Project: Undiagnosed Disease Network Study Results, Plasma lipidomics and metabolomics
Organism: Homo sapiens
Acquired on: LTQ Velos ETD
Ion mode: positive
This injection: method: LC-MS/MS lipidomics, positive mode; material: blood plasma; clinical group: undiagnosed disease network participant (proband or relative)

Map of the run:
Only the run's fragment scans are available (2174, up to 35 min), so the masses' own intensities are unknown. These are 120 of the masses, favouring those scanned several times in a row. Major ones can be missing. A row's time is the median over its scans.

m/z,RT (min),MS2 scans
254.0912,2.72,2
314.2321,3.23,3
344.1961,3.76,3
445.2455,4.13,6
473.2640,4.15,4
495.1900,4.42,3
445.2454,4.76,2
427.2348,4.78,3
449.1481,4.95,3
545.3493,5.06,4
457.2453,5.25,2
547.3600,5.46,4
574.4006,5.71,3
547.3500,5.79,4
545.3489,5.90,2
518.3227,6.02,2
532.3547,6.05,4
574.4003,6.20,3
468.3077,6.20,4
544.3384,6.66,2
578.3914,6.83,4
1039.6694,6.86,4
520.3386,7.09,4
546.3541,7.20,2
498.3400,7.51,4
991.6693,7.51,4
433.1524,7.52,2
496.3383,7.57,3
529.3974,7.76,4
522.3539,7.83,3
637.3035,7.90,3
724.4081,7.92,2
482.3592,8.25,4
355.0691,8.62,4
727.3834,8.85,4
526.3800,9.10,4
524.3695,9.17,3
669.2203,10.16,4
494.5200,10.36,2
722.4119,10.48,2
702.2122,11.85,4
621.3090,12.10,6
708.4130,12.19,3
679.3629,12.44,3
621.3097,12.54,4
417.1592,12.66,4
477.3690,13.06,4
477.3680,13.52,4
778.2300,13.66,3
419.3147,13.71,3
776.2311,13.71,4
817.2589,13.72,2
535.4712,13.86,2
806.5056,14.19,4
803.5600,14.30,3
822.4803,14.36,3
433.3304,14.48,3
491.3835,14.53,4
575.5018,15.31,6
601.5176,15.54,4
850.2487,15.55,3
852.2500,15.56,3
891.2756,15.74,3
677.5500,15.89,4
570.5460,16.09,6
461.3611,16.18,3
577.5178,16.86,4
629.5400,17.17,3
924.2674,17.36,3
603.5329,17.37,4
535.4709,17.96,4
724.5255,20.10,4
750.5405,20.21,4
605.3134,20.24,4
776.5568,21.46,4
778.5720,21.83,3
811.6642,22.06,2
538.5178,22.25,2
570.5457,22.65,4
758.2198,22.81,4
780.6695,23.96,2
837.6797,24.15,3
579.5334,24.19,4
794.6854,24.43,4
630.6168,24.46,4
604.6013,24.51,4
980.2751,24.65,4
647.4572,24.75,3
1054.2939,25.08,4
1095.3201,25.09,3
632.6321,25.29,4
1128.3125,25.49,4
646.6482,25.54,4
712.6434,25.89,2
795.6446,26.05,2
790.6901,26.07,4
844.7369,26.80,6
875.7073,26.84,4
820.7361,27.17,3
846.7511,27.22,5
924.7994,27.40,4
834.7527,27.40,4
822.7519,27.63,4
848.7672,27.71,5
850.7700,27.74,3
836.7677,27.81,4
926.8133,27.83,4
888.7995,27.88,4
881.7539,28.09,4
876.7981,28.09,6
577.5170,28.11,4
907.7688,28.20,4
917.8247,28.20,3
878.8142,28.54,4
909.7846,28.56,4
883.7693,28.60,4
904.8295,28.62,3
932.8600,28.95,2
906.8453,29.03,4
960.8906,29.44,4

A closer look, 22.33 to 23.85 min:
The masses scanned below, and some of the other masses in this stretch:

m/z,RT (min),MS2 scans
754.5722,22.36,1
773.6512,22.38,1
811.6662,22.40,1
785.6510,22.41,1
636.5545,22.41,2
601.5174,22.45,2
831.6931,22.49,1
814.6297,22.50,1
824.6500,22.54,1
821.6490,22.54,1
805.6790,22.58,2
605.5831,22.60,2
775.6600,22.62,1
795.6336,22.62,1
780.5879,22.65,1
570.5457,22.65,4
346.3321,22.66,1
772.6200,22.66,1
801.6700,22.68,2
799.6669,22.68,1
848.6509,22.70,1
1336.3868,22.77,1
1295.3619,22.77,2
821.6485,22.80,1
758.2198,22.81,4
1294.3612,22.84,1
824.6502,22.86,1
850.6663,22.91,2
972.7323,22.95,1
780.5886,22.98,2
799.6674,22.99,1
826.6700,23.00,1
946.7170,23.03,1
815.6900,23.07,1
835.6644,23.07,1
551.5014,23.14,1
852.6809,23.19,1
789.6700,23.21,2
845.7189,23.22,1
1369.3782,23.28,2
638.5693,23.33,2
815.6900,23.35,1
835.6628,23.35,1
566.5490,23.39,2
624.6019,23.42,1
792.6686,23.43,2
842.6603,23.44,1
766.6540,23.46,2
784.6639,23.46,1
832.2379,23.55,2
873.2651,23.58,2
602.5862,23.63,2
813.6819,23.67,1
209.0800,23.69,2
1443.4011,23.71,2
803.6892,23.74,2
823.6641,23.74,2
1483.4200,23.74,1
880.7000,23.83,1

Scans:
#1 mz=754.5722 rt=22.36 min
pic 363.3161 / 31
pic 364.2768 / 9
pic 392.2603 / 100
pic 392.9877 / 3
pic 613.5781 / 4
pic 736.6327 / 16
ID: Best ion formula, uncertain: C43H81NO7P+. A better scan would help confirm this.

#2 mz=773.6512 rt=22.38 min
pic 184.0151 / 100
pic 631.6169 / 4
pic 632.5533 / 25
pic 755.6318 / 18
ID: Likely the lipid PE-Cer 42:1;O2 (C44H89N2O6P, [M+H]+). A better scan would help confirm this.
Peak formulas, by exact mass:
- 184.0151 = C7H7NO3P+

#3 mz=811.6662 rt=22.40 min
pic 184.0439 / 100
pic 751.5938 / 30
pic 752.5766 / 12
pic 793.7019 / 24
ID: C47H92N2O6P+; most likely C47H91N2O6P as [M+H]+. No structure assigned. A better scan would help confirm this.

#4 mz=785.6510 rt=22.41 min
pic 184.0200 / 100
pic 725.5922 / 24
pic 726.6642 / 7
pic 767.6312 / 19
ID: Best ion formula, uncertain: C45H90N2O6P+.

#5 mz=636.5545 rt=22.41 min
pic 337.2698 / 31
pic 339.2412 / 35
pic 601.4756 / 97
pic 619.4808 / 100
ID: Best ion formula, uncertain: C39H74NO5+. A better scan would help confirm this. Some main peaks are unassigned, so the spectrum may be mixed.

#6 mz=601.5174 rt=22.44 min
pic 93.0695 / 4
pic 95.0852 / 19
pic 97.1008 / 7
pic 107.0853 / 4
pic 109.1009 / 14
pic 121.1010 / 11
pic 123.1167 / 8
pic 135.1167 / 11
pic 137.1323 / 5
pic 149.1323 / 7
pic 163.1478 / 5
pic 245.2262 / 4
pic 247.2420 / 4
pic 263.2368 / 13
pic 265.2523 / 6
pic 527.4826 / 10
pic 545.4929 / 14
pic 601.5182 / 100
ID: Best ion formula, uncertain: C39H69O4+.
Peak formulas, by exact mass:
- 93.0695 = C7H9+
- 95.0852 = C7H11+
- 97.1008 = C7H13+
- 107.0853 = C8H11+
- 109.1009 = C8H13+
- 121.1010 = C9H13+
- 123.1167 = C9H15+
- 135.1167 = C10H15+
- 137.1323 = C10H17+
- 149.1323 = C11H17+
- 163.1478 = C12H19+
- 245.2262 = C18H29+
- 247.2420 = C18H31+
- 263.2368 = C18H31O+
- 265.2523 = C18H33O+
- 527.4826 = C36H63O2+
- 545.4929 = C36H65O3+
- 601.5182 = precursor

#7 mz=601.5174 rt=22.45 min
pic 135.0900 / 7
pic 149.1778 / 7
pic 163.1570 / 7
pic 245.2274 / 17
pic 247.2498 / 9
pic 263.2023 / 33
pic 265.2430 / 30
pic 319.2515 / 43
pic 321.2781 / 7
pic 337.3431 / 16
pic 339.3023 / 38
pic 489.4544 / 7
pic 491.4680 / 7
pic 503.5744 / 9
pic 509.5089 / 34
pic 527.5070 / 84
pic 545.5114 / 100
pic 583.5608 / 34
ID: Best ion formula, uncertain: C39H69O4+.

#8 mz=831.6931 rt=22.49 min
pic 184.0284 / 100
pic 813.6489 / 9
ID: Likely the lipid SM 42:1;O3 (C47H95N2O7P, [M+H]+). A better scan would help confirm this.
Peak formulas, by exact mass:
- 184.0284 = C8H9O3P+•

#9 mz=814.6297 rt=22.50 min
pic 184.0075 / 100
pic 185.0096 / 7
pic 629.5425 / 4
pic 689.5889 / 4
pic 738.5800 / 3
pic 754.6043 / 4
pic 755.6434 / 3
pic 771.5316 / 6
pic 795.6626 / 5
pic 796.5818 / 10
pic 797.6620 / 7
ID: Best ion formula, uncertain: C46H89NO8P+.

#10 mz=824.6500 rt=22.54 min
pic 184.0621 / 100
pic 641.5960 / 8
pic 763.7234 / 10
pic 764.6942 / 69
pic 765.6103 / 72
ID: The ion is C48H91NO7P+. A better scan would help confirm this.

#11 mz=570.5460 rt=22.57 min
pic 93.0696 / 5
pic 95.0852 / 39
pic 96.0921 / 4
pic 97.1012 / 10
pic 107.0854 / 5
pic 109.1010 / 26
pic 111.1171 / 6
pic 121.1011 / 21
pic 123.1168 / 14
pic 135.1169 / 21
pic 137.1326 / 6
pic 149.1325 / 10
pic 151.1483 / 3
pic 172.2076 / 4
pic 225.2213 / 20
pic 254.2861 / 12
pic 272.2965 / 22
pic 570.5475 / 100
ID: Low-mass fragments fit 151.1483 C11H19+, 149.1325 C11H17+, 137.1326 C10H17+, 135.1169 C10H15+, 123.1168 C9H15+, 121.1011 C9H13+, 111.1171 C8H15+, 109.1010 C8H13+, 107.0854 C8H11+, 97.1012 C7H13+, 95.0852 C7H11+, 93.0696 C7H9+. No formula scored well. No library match.

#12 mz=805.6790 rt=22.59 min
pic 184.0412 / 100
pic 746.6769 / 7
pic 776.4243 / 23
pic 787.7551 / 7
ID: Best ion formula, uncertain: C45H94N2O7P+. A better scan would help confirm this.

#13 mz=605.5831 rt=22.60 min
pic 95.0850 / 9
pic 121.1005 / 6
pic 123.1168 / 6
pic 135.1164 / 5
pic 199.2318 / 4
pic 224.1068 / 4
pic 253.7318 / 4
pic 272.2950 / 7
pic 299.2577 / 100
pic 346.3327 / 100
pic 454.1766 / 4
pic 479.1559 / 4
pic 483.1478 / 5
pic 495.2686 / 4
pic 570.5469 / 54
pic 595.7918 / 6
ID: Reads as inorganic or metal-containing ion. A better scan would help confirm this.

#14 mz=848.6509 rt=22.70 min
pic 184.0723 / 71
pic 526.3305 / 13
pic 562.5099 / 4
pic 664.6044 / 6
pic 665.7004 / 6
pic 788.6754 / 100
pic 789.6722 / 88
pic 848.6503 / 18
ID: [M+H]+ of PC O-42:6, C50H90NO7P (rule-based lipid annotation).
Peak formulas, by exact mass:
- 184.0723 = C5H15NO4P+
- 848.6503 = precursor

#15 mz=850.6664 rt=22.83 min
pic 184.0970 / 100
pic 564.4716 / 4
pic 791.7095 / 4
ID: Tentatively the lipid PC 42:3 (C50H94NO8P, [M+H-H2O]+). A better scan would help confirm this.
Peak formulas, by exact mass:
- 184.0970 = C9H14NO3+

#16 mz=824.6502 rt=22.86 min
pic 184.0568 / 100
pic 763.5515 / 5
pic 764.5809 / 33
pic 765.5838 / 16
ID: Best ion formula, uncertain: C48H91NO7P+. A better scan would help confirm this.

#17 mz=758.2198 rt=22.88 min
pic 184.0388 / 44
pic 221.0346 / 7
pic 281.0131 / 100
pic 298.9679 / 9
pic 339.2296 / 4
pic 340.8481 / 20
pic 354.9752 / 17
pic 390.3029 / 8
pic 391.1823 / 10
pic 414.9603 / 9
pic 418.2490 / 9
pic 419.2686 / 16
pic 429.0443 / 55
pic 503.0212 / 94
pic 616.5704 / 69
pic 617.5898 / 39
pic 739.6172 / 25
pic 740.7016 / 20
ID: Reads as siloxane background ion. A better scan would help confirm this.

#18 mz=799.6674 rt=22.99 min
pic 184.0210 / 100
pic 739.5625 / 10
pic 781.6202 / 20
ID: Best ion formula, uncertain: C46H92N2O6P+. A better scan would help confirm this. Some main peaks are unassigned, so the spectrum may be mixed.

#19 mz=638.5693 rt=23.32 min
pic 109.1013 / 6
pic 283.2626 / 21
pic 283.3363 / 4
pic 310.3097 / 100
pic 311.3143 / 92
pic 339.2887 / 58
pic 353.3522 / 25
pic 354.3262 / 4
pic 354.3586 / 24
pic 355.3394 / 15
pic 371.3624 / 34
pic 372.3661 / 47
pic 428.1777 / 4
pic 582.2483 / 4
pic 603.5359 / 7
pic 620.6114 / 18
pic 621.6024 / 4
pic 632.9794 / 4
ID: Best ion formula, uncertain: C39H76NO5+.

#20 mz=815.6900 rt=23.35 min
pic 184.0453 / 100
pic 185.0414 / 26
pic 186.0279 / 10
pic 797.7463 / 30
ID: Best ion formula, uncertain: C47H94N2O6P+. What was isolated is the M+2 isotope of that ion.

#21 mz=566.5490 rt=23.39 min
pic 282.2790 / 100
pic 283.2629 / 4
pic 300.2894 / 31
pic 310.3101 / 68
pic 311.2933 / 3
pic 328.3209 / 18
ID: C36H72NO3+; most likely C36H71NO3 as [M+H]+. No structure assigned. Likely class: Fatty Acyls.
Peak formulas, by exact mass:
- 282.2790 = C18H36NO+
- 300.2894 = C18H38NO2+
- 310.3101 = C20H40NO+
- 328.3209 = C20H42NO2+
Structure candidates for C36H71NO3 [M+H]+, most likely first:
- N-hexadecanoyl-N-(2-hydroxyethyl)octadecanamide, CCCCCCCCCCCCCCCCCC(=O)N(CCO)C(=O)CCCCCCCCCCCCCCC, p=0.06
- CCCCCCCCCCCCCCCCCC(=O)NCCOC(=O)CCCCCCCCCCCCCCC (in silico), p=0.03
- CCCCCCCCCCCCCCCCCC(=O)OCCNC(=O)CCCCCCCCCCCCCCC (in silico), p=0.03
- other, p=0.88

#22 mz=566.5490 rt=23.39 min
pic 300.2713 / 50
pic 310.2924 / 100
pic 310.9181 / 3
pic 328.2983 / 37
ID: Best ion formula, uncertain: C36H72NO3+. A better scan would help confirm this. Some main peaks are unassigned, so the spectrum may be mixed.

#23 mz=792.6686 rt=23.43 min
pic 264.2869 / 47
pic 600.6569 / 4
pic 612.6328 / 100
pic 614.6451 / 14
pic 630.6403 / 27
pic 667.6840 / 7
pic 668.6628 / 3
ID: The ion is C48H90NO7+. A better scan would help confirm this.

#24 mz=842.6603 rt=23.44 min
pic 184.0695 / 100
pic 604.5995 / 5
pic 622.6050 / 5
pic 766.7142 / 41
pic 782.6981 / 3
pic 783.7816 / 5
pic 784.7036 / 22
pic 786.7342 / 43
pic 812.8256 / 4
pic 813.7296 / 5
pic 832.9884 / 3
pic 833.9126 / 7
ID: Best ion formula, uncertain: C48H93NO8P+. Some main peaks are unassigned, so the spectrum may be mixed.

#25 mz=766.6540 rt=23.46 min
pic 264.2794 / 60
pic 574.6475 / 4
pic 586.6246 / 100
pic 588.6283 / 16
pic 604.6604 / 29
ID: The ion is C46H88NO7+. A better scan would help confirm this.

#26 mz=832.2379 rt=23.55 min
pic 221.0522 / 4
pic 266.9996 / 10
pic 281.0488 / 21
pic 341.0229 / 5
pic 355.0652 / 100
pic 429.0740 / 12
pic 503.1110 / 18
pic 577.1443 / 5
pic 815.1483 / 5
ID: Reads as siloxane background ion.

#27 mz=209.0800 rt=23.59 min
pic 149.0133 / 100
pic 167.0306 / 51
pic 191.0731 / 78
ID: The ion is C11H13O4+. A better scan would help confirm this. Some main peaks are unassigned, so the spectrum may be mixed.

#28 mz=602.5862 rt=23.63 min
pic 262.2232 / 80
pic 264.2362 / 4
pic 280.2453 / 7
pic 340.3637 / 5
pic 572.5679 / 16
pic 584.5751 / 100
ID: Tentatively the lipid Cer 40:2;O2 (C40H77NO3, [M+H-H2O]+). A better scan would help confirm this.
Peak formulas, by exact mass:
- 584.5751 = C40H74NO+

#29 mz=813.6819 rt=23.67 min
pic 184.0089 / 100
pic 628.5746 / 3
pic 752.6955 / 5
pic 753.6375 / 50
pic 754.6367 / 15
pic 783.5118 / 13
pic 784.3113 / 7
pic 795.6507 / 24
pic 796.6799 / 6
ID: Best ion formula, uncertain: C47H94N2O6P+. A better scan would help confirm this.

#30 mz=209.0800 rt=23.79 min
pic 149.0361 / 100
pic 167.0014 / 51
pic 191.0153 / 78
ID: Likely calcium adduct ion: CaC5H17N2O4+. A better scan would help confirm this.

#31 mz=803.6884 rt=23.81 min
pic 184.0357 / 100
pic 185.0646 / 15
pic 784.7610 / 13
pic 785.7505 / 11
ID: Best ion formula, uncertain: C46H94N2O6P+. What was isolated is the M+2 isotope of that ion.

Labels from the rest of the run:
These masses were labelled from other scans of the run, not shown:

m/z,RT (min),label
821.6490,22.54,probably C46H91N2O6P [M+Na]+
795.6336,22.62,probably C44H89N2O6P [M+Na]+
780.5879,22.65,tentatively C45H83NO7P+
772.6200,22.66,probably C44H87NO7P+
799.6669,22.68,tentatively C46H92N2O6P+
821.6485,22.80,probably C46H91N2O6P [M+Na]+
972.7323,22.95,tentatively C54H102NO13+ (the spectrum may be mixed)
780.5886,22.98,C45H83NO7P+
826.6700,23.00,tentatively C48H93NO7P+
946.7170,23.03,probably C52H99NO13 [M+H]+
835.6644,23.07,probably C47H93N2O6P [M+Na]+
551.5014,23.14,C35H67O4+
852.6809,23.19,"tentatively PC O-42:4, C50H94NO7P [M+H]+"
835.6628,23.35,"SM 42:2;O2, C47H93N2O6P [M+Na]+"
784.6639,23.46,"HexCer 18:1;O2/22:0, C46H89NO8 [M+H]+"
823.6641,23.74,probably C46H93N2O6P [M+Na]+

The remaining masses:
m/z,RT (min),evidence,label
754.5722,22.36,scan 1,tentatively C43H81NO7P+
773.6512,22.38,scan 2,"likely PE-Cer 42:1;O2, C44H89N2O6P [M+H]+"
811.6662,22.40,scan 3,probably C47H91N2O6P [M+H]+
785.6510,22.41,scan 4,tentatively C45H90N2O6P+
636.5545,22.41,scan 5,tentatively C39H74NO5+ (the spectrum may be mixed)
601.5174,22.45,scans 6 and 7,tentatively C39H69O4+
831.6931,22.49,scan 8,"likely SM 42:1;O3, C47H95N2O7P [M+H]+"
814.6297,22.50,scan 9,tentatively C46H89NO8P+
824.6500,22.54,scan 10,probably C48H91NO7P+
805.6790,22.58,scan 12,tentatively C45H94N2O7P+
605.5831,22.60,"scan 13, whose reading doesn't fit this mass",unlabelled
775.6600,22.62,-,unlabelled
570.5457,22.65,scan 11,unlabelled
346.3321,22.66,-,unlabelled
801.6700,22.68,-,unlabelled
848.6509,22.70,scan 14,"PC O-42:6, C50H90NO7P [M+H]+"
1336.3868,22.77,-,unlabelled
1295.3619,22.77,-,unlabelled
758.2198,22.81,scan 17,probably a siloxane background ion
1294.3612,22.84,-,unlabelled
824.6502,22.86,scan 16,tentatively C48H91NO7P+
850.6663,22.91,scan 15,"tentatively PC 42:3, C50H94NO8P [M+H-H2O]+"
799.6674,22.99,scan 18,tentatively C46H92N2O6P+ (the spectrum may be mixed)
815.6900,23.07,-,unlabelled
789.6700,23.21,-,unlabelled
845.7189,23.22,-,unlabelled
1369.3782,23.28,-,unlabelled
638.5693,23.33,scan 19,tentatively C39H76NO5+
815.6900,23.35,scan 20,perhaps an isotope peak of C47H94N2O6P+
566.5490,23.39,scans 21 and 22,probably C36H71NO3 [M+H]+
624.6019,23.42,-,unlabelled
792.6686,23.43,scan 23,probably C48H90NO7+
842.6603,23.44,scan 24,tentatively C48H93NO8P+ (the spectrum may be mixed)
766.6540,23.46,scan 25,probably C46H88NO7+
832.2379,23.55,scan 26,probably a siloxane background ion
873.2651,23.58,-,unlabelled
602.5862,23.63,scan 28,"tentatively Cer 40:2;O2, C40H77NO3 [M+H-H2O]+"
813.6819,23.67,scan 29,tentatively C47H94N2O6P+
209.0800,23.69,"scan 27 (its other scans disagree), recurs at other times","probably C11H13O4+ (the spectrum may be mixed) (perhaps background, or a peak's tail)"
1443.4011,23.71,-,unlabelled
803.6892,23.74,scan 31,perhaps an isotope peak of C46H94N2O6P+
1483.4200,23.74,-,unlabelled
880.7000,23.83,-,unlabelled